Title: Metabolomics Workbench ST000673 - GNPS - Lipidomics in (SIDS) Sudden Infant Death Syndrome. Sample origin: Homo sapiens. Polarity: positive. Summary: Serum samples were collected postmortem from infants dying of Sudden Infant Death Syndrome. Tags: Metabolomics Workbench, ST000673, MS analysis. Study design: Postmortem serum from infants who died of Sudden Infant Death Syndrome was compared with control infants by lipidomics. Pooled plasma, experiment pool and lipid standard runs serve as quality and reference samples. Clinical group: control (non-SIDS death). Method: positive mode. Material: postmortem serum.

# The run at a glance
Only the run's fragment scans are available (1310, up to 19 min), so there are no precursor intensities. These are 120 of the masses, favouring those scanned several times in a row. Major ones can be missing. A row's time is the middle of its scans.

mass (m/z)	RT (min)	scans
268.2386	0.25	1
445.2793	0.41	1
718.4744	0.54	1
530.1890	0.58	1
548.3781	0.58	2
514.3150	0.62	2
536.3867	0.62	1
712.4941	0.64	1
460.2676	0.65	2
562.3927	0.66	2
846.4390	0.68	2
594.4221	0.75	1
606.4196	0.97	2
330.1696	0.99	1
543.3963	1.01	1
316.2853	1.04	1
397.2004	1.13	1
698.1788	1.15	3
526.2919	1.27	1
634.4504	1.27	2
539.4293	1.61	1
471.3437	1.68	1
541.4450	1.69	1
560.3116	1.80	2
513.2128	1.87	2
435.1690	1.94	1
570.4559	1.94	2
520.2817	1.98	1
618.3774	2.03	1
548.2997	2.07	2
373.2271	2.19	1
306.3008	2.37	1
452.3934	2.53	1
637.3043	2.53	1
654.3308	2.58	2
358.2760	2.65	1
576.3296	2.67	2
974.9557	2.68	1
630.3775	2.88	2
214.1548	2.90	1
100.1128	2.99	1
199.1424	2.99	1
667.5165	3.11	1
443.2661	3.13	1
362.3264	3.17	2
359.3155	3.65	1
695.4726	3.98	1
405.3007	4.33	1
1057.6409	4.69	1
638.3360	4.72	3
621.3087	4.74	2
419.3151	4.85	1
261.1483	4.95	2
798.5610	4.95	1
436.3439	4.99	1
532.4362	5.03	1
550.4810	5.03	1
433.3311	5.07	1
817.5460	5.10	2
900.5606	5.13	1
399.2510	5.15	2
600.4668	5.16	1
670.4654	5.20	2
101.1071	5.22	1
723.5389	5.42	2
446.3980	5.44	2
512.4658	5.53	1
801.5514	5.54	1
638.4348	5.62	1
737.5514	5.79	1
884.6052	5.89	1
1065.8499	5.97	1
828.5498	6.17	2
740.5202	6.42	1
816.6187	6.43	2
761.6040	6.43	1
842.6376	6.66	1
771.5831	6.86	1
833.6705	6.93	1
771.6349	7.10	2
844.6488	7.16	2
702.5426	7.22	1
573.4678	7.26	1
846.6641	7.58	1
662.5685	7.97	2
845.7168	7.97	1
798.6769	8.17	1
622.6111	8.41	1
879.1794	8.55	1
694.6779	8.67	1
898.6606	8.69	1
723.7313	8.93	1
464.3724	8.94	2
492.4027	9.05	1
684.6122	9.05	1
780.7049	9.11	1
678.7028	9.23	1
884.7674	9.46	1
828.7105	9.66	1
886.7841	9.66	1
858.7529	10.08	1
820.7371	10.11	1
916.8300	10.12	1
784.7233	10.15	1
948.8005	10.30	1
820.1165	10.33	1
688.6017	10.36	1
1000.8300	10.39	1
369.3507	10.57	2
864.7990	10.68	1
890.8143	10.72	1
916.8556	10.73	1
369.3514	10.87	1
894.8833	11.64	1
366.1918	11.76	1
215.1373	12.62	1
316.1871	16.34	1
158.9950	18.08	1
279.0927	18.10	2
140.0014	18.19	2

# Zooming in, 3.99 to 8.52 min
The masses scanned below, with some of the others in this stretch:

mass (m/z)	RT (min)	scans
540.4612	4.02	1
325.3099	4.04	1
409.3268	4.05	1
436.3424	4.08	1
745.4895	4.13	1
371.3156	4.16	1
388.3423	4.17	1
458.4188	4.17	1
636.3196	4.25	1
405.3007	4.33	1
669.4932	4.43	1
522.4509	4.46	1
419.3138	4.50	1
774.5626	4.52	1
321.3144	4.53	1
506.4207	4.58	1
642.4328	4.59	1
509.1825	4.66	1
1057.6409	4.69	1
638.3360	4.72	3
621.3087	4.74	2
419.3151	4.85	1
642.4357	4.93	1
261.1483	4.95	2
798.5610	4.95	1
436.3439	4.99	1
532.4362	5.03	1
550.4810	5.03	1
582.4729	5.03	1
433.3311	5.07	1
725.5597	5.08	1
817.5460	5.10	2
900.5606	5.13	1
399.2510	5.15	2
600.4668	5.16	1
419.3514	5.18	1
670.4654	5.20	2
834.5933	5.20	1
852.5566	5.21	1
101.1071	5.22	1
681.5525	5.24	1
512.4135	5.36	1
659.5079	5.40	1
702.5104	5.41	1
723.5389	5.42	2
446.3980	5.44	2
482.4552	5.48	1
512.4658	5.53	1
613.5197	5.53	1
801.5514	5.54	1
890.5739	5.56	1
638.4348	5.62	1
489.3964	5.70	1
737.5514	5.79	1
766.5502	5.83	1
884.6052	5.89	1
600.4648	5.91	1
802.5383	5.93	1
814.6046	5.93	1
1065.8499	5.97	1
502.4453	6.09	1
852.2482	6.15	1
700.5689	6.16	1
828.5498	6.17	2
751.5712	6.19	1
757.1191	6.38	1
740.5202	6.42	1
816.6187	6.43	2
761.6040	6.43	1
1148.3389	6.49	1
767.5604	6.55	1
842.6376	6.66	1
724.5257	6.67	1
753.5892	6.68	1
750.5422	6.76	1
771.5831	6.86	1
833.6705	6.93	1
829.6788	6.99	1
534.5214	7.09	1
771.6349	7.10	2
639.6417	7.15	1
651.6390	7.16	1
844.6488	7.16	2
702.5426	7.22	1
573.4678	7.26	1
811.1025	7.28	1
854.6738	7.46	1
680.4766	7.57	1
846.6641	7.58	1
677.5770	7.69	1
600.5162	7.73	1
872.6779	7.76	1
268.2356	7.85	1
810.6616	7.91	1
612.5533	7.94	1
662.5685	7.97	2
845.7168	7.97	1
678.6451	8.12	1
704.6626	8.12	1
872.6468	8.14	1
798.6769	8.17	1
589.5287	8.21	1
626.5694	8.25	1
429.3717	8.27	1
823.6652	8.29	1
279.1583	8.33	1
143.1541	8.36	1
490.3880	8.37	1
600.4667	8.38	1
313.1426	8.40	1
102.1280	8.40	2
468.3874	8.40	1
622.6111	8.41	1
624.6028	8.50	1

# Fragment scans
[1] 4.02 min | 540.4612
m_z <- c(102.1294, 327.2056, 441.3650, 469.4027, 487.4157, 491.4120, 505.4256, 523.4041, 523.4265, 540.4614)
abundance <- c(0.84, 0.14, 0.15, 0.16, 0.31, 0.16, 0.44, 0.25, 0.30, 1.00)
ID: Best ion formula, uncertain: C32H62NO5+.

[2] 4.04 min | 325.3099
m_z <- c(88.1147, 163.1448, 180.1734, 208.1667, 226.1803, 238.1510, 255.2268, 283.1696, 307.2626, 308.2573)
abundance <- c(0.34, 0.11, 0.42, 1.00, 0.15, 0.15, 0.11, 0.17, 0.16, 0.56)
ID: The ion is C21H41O2+. This ion alone may not settle the call.

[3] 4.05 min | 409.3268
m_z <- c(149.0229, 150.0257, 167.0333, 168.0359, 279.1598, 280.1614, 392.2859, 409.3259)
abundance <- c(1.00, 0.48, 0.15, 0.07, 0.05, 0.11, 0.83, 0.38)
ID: Best ion formula, uncertain: C23H46NaO4+. This ion alone may not settle the call.

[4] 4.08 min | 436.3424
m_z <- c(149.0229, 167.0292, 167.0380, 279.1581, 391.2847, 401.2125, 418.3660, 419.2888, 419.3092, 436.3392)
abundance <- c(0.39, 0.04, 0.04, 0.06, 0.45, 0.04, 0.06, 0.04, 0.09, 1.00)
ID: Best ion formula, uncertain: C26H46NO4+. This scan alone may not settle the call.
Peaks: 436.3392 C26H46NO4+ precursor; 391.2847 C24H39O4+ (loss of C2H7N); 279.1581 C16H23O4+ (loss of C10H23N); 149.0229 C8H5O3+
Candidates for C26H42O4 [M+NH4]+, with the chance of each: Diisononyl phthalate, CC(C)CCCCCCOC(=O)c1ccccc1C(=O)OCCCCCCC(C)C (0.23); Octyl decyl phthalate, CCCCCCCCCCOC(=O)c1ccccc1C(=O)OCCCCCCCC (0.06); Dinonyl phthalate, CCCCCCCCCOC(=O)c1ccccc1C(=O)OCCCCCCCCC (0.06); 2-(15-methylheptadecoxycarbonyl)benzoic acid, CCC(C)CCCCCCCCCCCCCCOC(=O)c1ccccc1C(=O)O (0.03); 2-(2-methylheptadecan-4-yloxycarbonyl)benzoic acid, CCCCCCCCCCCCCC(CC(C)C)OC(=O)c1ccccc1C(=O)O (0.03); not listed (0.59)

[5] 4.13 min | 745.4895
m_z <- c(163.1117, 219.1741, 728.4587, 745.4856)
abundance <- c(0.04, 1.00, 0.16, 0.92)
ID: Tentatively CC(C)(C)c1cc(Cn2c(=O)n(Cc3cc(C(C)(C)C)c(O)c(C(C)(C)C)c3)c(=O)n(Cc3cc(C(C)(C)C)c(O)c(C(C)(C)C)c3)c2=O)ccc1O (C44H61N3O6, [M+NH4]+).
Peaks: 745.4856 C44H65N4O6+ precursor; 219.1741 C15H23O+; 163.1117 C11H15O+
Candidates for C44H61N3O6 [M+NH4]+, with the chance of each: CC(C)(C)c1cc(Cn2c(=O)n(Cc3cc(C(C)(C)C)c(O)c(C(C)(C)C)c3)c(=O)n(Cc3cc(C(C)(C)C)c(O)c(C(C)(C)C)c3)c2=O)ccc1O (0.67); not listed (0.33)

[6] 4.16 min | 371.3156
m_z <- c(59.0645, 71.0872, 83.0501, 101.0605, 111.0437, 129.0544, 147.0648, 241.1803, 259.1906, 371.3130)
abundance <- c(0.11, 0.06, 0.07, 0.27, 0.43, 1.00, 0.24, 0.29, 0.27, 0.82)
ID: Putatively Di(2-ethylhexyl) adipate (C22H42O4, [M+H]+): C(CCC(=O)OCC(CC)CCCC)CC(=O)OCC(CC)CCCC. (Lipids and lipid-like molecules > Fatty Acyls).
Peaks: 371.3130 C22H43O4+ precursor; 259.1906 C14H27O4+ from *OC(=O)CCCCC(=O)OCC(CC)CCCC; 241.1803 C14H25O3+ from *C(=O)CCCCC(=O)OCC(CC)CCCC; 147.0648 C6H11O4+; 129.0544 C6H9O3+; 111.0437 C6H7O2+; 101.0605 C5H9O2+; 83.0501 C5H7O+

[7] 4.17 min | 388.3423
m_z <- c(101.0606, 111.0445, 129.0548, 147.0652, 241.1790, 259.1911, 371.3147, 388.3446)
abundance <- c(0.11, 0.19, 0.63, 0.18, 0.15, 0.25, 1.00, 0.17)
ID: Comes out with scan 6, and the two masses fit one molecule, C22H42O4, as [M+H]+ there and [M+NH4]+ here. Likely Di(2-ethylhexyl) adipate, CCCCC(CC)COC(=O)CCCCC(=O)OCC(CC)CCCC (C22H42O4, [M+NH4]+). Likely class: Fatty Acyls.
Peaks: 388.3446 C22H46NO4+ precursor; 371.3147 C22H43O4+ (loss of NH3); 259.1911 C14H27O4+ from *OC(=O)CCCCC(=O)OCC(CC)CCCC; 147.0652 C6H11O4+; 129.0548 C6H9O3+; 111.0445 C6H7O2+; 101.0606 C5H9O2+
Candidates for C22H42O4 [M+NH4]+, with the chance of each: Di(2-ethylhexyl) adipate, CCCCC(CC)COC(=O)CCCCC(=O)OCC(CC)CCCC (0.85); Dioctyl adipate, CCCCCCCCOC(=O)CCCCC(=O)OCCCCCCCC (0.07); not listed (0.08)

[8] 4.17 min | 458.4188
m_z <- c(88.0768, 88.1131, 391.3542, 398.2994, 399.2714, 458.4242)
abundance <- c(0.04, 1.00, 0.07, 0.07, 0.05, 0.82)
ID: Formula candidates: C27H56NO4+, score 0.63. Under C27H56NO4+: fragments: 88.1131 C5H14N+, 88.0768 C4H10NO+. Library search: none.

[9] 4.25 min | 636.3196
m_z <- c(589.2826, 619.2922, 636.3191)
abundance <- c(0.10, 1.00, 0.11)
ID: Formula candidates: C39H46ClF3NO+, score 0.11. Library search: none.

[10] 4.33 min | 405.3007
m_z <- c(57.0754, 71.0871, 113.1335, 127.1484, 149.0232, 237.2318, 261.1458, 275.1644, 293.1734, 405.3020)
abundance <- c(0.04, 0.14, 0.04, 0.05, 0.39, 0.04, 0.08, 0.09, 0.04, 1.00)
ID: Fragments with one fitting formula: 127.1484 C9H19+, 113.1335 C8H17+. Formula: undetermined. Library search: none.

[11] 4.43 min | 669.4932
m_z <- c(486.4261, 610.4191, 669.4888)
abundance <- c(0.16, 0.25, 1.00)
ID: Losses from the precursor: C3H9N to 610.4191. Formula candidates: C35H71N2NaO6P+, score 0.16. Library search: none.

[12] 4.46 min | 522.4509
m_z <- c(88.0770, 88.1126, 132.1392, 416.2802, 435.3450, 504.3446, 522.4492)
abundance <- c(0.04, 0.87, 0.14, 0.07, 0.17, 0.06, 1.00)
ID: Fragments with one fitting formula: 132.1392 C7H18NO+, 88.1126 C5H14N+. Formula candidates: C32H60NO4+, score 0.69. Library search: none.

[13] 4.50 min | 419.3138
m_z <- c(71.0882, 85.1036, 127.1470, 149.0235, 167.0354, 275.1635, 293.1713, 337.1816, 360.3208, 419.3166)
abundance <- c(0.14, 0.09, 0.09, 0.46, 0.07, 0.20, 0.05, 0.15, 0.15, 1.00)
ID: Likely formula C26H42O4 ([M+H]+, ion C26H43O4+).

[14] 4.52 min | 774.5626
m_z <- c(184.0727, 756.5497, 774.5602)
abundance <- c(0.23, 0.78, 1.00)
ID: Probably PC 34:2;O, C42H80NO9P, as [M+H]+.
Peaks: 774.5602 C42H81NO9P+ precursor; 756.5497 C42H79NO8P+ (loss of H2O); 184.0727 C5H15NO4P+

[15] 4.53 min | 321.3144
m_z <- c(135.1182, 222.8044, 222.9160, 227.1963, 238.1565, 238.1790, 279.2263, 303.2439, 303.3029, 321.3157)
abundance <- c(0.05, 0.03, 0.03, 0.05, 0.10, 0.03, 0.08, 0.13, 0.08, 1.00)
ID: Best ion formula, uncertain: C22H41O+.

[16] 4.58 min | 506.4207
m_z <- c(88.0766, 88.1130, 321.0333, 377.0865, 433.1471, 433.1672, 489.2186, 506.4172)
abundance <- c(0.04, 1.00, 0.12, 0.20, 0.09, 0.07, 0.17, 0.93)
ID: Fragments with one fitting formula: 88.1130 C5H14N+. Formula candidates: C31H56NO4+, score 0.16. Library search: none.

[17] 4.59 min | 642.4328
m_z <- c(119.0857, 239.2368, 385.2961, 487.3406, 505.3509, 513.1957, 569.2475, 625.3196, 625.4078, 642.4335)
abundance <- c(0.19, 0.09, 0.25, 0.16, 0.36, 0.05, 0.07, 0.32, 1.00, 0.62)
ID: Losses from the precursor: NH3 to 625.4078. Fragments with one fitting formula: 119.0857 C9H11+. Formula: undetermined. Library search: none.

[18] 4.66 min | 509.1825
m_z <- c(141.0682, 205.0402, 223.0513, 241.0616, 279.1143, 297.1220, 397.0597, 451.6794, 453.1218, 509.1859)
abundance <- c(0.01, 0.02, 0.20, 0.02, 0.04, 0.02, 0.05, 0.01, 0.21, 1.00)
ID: Reads as metal adduct ion.

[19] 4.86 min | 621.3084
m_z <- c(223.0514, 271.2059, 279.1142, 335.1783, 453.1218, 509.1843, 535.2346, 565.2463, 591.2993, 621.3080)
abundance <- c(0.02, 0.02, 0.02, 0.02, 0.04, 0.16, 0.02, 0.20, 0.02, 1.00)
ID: Likely formula C33H50O7P2 ([M+H]+, ion C33H51O7P2+). Likely class: Benzene and substituted derivatives.
Peaks: 621.3080 C33H51O7P2+ precursor; 591.2993 C32H49O6P2+ (loss of CH2O); 565.2463 C29H43O7P2+ (loss of C4H8); 535.2346 C28H41O6P2+ (loss of C5H10O); 509.1843 C25H35O7P2+ (loss of C8H16); 453.1218 C21H27O7P2+ (loss of C12H24); 271.2059 C19H27O+; 223.0514 C11H12O3P+

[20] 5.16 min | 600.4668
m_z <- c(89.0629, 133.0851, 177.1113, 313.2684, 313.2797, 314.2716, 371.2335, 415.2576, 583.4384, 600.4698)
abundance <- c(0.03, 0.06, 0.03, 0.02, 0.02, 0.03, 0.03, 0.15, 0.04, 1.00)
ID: Best ion formula, uncertain: C30H66NO10+. This spectrum alone may not be enough to confirm it.

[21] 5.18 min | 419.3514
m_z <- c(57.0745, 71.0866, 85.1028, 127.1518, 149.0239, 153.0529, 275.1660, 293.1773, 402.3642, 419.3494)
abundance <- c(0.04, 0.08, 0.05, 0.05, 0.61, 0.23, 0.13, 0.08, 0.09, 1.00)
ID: Best ion formula, uncertain: C27H47O3+. This spectrum alone may not be enough to confirm it.

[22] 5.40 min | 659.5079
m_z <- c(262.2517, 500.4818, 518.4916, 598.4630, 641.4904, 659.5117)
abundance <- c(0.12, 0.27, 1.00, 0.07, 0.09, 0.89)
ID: Tentatively the lipid PE-Cer 34:2;O2 (C36H71N2O6P, [M+H]+).
Peaks: 659.5117 C36H72N2O6P+ precursor; 598.4630 C34H65NO5P+ (loss of C2H7NO); 518.4916 C34H64NO2+ (loss of C2H8NO4P); 500.4818 C34H62NO+; 262.2517 C18H32N+

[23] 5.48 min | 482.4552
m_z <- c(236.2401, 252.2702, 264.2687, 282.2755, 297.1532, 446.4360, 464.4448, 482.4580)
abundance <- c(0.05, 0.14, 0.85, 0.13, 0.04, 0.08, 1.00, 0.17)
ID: Tentatively the lipid Cer 30:1;O2 (C30H59NO3, [M+H]+).
Peaks: 482.4580 C30H60NO3+ precursor; 464.4448 C30H58NO2+ (loss of H2O); 446.4360 C30H56NO+ (loss of 2 H2O); 264.2687 C18H34N+; 252.2702 C17H34N+

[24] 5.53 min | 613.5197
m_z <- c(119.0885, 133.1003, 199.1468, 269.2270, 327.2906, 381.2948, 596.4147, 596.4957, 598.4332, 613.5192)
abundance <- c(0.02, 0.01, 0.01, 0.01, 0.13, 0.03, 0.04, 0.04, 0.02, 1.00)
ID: Losses from the precursor: NH3 to 596.4957. Formula: undetermined. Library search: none.

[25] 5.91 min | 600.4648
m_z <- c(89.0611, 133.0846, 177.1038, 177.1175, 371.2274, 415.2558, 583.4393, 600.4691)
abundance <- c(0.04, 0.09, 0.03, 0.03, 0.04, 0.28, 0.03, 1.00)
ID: Tentatively Polidocanol, CCCCCCCCCCCCOCCOCCOCCOCCOCCOCCOCCOCCOCCO or a related isomer (C30H62O10, [M+NH4]+).
Peaks: 600.4691 C30H66NO10+ precursor; 583.4393 C30H63O10+ (loss of NH3); 415.2558 C18H39O10+ (loss of C12H27N); 371.2274 C16H35O9+

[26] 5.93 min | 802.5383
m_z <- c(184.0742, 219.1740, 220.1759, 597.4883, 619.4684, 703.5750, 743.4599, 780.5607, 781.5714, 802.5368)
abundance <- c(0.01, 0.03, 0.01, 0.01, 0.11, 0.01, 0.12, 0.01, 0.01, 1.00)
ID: Probably PC 36:5, C44H78NO8P, as [M+Na]+.
Peaks: 802.5368 C44H78NNaO8P+ precursor; 743.4599 C41H69NaO8P+ (loss of C3H9N); 219.1740 C15H23O+

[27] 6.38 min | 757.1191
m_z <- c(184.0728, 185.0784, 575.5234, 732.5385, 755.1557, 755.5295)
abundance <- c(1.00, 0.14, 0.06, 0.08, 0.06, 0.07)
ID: Formula candidates: C32H30NaO20+, score 0.17. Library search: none.

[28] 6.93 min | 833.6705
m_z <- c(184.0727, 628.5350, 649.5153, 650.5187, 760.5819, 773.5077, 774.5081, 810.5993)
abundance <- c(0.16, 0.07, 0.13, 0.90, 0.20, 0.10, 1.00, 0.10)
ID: Best ion formula, uncertain: C46H94N2O8P+.

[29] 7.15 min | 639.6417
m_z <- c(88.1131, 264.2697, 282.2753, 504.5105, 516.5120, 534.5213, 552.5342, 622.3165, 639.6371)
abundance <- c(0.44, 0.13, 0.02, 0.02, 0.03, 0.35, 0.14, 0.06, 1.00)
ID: Fragments with one fitting formula: 88.1131 C5H14N+. Formula candidates: C40H83N2O3+, score 0.19. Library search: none.

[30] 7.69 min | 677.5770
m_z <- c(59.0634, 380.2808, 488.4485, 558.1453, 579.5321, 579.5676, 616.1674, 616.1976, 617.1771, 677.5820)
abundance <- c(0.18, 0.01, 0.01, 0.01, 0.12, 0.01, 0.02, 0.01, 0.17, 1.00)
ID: Best ion formula, uncertain: C41H77N2O5+. This ion alone may not settle the call.

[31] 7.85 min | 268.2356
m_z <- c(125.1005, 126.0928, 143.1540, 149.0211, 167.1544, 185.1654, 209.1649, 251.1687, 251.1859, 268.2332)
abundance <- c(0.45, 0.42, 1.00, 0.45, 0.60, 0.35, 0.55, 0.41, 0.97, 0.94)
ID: Fragments with one fitting formula: 143.1540 C8H19N2+. Formula: undetermined. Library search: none.

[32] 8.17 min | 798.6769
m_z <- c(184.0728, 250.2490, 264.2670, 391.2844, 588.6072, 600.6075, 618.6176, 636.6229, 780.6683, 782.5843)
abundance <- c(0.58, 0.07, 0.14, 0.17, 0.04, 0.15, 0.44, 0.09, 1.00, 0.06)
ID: Losses from the precursor: H2O to 780.6683, C6H12O6 to 618.6176. Formula: undetermined. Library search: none.

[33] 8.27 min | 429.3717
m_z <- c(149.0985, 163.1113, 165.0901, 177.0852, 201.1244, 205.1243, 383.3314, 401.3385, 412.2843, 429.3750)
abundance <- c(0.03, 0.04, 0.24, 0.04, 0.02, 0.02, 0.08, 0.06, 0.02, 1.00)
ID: Best ion formula, uncertain: C29H49O2+.
Peaks: 429.3750 C29H49O2+ precursor; 383.3314 C27H43O+ (loss of C2H6O); 165.0901 C10H13O2+; 163.1113 C11H15O+

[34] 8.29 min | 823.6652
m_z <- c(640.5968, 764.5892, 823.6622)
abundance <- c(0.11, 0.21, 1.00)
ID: Lipid SM 41:1;O2 (C46H93N2O6P, [M+Na]+); chains and positions are not fixed.
Peaks: 823.6622 C46H93N2NaO6P+ precursor; 764.5892 C43H84NNaO6P+ (loss of C3H9N)

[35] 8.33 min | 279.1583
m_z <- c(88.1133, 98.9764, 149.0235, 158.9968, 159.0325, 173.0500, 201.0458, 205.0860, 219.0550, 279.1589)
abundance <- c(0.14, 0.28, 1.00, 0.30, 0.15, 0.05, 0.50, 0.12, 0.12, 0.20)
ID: Likely calcium adduct ion: CaC10H27N2O4+.

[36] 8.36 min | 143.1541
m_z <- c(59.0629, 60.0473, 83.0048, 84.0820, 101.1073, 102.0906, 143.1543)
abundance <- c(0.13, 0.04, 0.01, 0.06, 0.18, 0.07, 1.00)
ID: Likely formula C8H18N2 ([M+H]+, ion C8H19N2+).

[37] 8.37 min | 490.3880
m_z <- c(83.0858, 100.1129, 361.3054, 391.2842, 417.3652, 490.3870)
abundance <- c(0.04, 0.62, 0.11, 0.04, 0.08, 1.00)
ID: Best ion formula, uncertain: C30H52NO4+.
Peaks: 490.3870 C30H52NO4+ precursor; 391.2842 C24H39O4+ (loss of C6H13N); 100.1129 C6H14N+; 83.0858 C6H11+

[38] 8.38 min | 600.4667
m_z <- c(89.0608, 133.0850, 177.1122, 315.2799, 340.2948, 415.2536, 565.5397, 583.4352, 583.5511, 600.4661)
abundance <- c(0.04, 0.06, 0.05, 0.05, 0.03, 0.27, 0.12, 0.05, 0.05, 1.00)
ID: Tentatively Polidocanol, CCCCCCCCCCCCOCCOCCOCCOCCOCCOCCOCCOCCOCCO or a related isomer (C30H62O10, [M+NH4]+). Likely class: Organooxygen compounds.
Peaks: 600.4661 C30H66NO10+ precursor; 415.2536 C18H39O10+ (loss of C12H27N); 177.1122 C8H17O4+; 133.0850 C6H13O3+; 89.0608 C4H9O2+

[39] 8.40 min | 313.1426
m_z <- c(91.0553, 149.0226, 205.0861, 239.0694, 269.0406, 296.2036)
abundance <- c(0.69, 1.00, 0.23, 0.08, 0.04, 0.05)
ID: Likely Benzyl butyl phthalate, CCCCOC(=O)c1ccccc1C(=O)OCc1ccccc1 or a close isomer (C19H20O4, [M+H]+). Likely class: Benzene and substituted derivatives.
Peaks: 239.0694 C15H11O3+ (loss of C4H10O); 205.0861 C12H13O3+ (loss of C7H8O); 149.0226 C8H5O3+ (loss of C11H16O); 91.0553 C7H7+
Candidates for C19H20O4 [M+H]+, with the chance of each: Benzyl butyl phthalate, CCCCOC(=O)c1ccccc1C(=O)OCc1ccccc1 (0.45); not listed (0.55)

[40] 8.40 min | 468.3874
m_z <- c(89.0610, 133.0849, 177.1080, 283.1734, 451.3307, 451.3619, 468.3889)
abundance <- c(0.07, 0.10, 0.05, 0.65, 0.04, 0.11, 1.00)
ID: Tentatively Hexaethylene glycol monododecyl ether, CCCCCCCCCCCCOCCOCCOCCOCCOCCOCCO or a related isomer (C24H50O7, [M+NH4]+).
Peaks: 468.3889 C24H54NO7+ precursor; 451.3619 C24H51O7+ (loss of NH3); 283.1734 C12H27O7+ (loss of C12H27N)
Candidates for C24H50O7 [M+NH4]+, with the chance of each: Hexaethylene glycol monododecyl ether, CCCCCCCCCCCCOCCOCCOCCOCCOCCOCCO (0.29); CCCCCCCCCCC(C)OCCOCCOCCOCCOCCOCCO (in silico) (0.04); CCCCCCCC(CCCC)OCCOCCOCCOCCOCCOCCO (0.03); not listed (0.64)

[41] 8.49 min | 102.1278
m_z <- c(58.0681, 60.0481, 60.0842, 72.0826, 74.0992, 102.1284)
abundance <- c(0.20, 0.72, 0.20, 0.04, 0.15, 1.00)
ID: Best ion formula, uncertain: C6H16N+. Some main peaks are unassigned, so the spectrum may be mixed.

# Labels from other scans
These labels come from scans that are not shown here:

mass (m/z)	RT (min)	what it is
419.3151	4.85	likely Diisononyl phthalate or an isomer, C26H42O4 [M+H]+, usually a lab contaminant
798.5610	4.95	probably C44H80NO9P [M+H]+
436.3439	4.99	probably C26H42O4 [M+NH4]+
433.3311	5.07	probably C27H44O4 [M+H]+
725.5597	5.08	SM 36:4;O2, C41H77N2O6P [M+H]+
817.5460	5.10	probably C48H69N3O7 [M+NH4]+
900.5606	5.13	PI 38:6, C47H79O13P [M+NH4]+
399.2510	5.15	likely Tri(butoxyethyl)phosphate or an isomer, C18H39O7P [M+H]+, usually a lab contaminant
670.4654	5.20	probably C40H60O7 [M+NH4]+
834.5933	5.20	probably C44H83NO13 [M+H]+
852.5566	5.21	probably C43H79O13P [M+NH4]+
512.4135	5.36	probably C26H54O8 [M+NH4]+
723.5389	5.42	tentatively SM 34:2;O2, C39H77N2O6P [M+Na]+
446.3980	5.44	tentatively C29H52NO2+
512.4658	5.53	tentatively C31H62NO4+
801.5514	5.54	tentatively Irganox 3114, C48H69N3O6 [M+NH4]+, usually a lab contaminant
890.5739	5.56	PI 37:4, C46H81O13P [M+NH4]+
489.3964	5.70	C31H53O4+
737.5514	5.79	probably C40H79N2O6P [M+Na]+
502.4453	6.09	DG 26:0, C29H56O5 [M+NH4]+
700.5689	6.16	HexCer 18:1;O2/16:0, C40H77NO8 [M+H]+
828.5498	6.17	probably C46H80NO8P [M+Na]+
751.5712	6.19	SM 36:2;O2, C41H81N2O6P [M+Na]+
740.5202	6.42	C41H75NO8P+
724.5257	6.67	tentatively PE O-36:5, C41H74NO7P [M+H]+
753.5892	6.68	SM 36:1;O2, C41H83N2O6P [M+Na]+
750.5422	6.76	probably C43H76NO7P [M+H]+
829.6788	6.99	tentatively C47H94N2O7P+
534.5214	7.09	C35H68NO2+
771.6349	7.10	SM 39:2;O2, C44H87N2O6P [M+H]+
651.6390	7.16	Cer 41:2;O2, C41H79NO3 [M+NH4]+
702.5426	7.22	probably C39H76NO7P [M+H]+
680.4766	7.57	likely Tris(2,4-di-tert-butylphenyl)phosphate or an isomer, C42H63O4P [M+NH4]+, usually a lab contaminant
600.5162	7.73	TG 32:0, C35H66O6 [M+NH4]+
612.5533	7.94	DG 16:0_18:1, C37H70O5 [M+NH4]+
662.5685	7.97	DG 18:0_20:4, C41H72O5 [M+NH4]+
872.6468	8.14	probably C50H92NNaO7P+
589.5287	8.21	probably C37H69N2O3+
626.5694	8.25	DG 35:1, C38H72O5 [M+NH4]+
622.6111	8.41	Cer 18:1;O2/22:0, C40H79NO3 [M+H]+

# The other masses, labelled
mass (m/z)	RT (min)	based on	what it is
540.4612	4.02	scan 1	tentatively C32H62NO5+
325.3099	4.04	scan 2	probably C21H41O2+
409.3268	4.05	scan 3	tentatively C23H46NaO4+
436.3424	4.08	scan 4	tentatively C26H46NO4+
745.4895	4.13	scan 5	tentatively CC(C)(C)c1cc(Cn2c(=O)n(Cc3cc(C(C)(C)C)c(O)c(C(C)(C)C)c3)c(=O)n(Cc3cc(C(C)(C)C)c(O)c(C(C)(C)C)c3)c2=O)ccc1O, C44H61N3O6 [M+NH4]+, usually a lab contaminant
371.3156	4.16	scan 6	putatively Di(2-ethylhexyl) adipate, C22H42O4 [M+H]+, usually a lab contaminant
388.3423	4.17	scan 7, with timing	probably [M+NH4]+ of the molecule that gives 371.3156 (putatively Di(2-ethylhexyl) adipate), usually a lab contaminant
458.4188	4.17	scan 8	unknown
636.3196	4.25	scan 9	unknown
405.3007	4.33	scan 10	unknown
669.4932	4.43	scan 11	unknown
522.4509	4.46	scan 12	unknown
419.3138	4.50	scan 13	probably C26H42O4 [M+H]+
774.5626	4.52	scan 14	likely PC 34:2;O, C42H80NO9P [M+H]+
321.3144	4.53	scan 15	tentatively C22H41O+
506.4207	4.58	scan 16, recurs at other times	unknown (perhaps background, or a peak's tail)
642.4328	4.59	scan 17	unknown
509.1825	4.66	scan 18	probably a metal adduct ion
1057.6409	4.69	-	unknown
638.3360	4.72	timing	probably [M+NH4]+ of the molecule that gives 621.3087 (C33H50O7P2)
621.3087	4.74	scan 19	probably C33H50O7P2 [M+H]+
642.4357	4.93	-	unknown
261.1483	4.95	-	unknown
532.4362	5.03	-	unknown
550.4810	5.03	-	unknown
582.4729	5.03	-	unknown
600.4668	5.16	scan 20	tentatively C30H66NO10+
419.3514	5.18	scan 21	tentatively C27H47O3+
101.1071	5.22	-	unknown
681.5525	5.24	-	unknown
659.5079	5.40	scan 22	tentatively PE-Cer 34:2;O2, C36H71N2O6P [M+H]+
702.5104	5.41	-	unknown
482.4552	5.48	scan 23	tentatively Cer 30:1;O2, C30H59NO3 [M+H]+
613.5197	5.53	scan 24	unknown
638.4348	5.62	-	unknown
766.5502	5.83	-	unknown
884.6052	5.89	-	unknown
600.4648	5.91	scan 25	tentatively Polidocanol or an isomer, C30H62O10 [M+NH4]+, usually a lab contaminant
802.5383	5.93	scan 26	likely PC 36:5, C44H78NO8P [M+Na]+
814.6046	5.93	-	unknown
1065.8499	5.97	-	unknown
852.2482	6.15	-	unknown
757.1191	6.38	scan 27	unknown
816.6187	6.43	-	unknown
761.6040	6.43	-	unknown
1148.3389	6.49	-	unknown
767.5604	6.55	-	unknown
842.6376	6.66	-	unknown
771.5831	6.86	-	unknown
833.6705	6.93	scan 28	tentatively C46H94N2O8P+
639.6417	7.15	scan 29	unknown
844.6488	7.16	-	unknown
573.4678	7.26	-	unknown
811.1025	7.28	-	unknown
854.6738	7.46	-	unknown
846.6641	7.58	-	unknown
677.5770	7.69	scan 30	tentatively C41H77N2O5+
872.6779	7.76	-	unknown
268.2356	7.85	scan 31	unknown
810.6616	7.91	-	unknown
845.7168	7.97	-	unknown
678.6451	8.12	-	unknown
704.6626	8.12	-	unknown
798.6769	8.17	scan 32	unknown
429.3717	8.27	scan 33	tentatively C29H49O2+
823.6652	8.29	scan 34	SM 41:1;O2, C46H93N2O6P [M+Na]+
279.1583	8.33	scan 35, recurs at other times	probably a calcium adduct ion (perhaps background, or a peak's tail)
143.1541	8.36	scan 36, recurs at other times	probably C8H18N2 [M+H]+ (perhaps background, or a peak's tail)
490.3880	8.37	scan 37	tentatively C30H52NO4+
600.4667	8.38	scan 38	tentatively Polidocanol or an isomer, C30H62O10 [M+NH4]+, usually a lab contaminant
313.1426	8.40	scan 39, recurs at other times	likely Benzyl butyl phthalate or an isomer, C19H20O4 [M+H]+, usually a lab contaminant (perhaps background, or a peak's tail)
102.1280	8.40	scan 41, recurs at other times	tentatively C6H16N+ (the spectrum may be mixed) (perhaps background, or a peak's tail)
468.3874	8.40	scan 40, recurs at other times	tentatively Hexaethylene glycol monododecyl ether or an isomer, C24H50O7 [M+NH4]+, usually a lab contaminant (perhaps background, or a peak's tail)
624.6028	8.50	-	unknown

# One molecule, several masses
- At 4.16 min, 2 masses probably come from one molecule, putatively Di(2-ethylhexyl) adipate (C22H42O4), usually a lab contaminant: 371.3156 [M+H]+ and 388.3423 [M+NH4]+.
- At 4.74 min, 2 masses probably come from one molecule, C33H50O7P2: 621.3087 [M+H]+ and 638.3360 [M+NH4]+.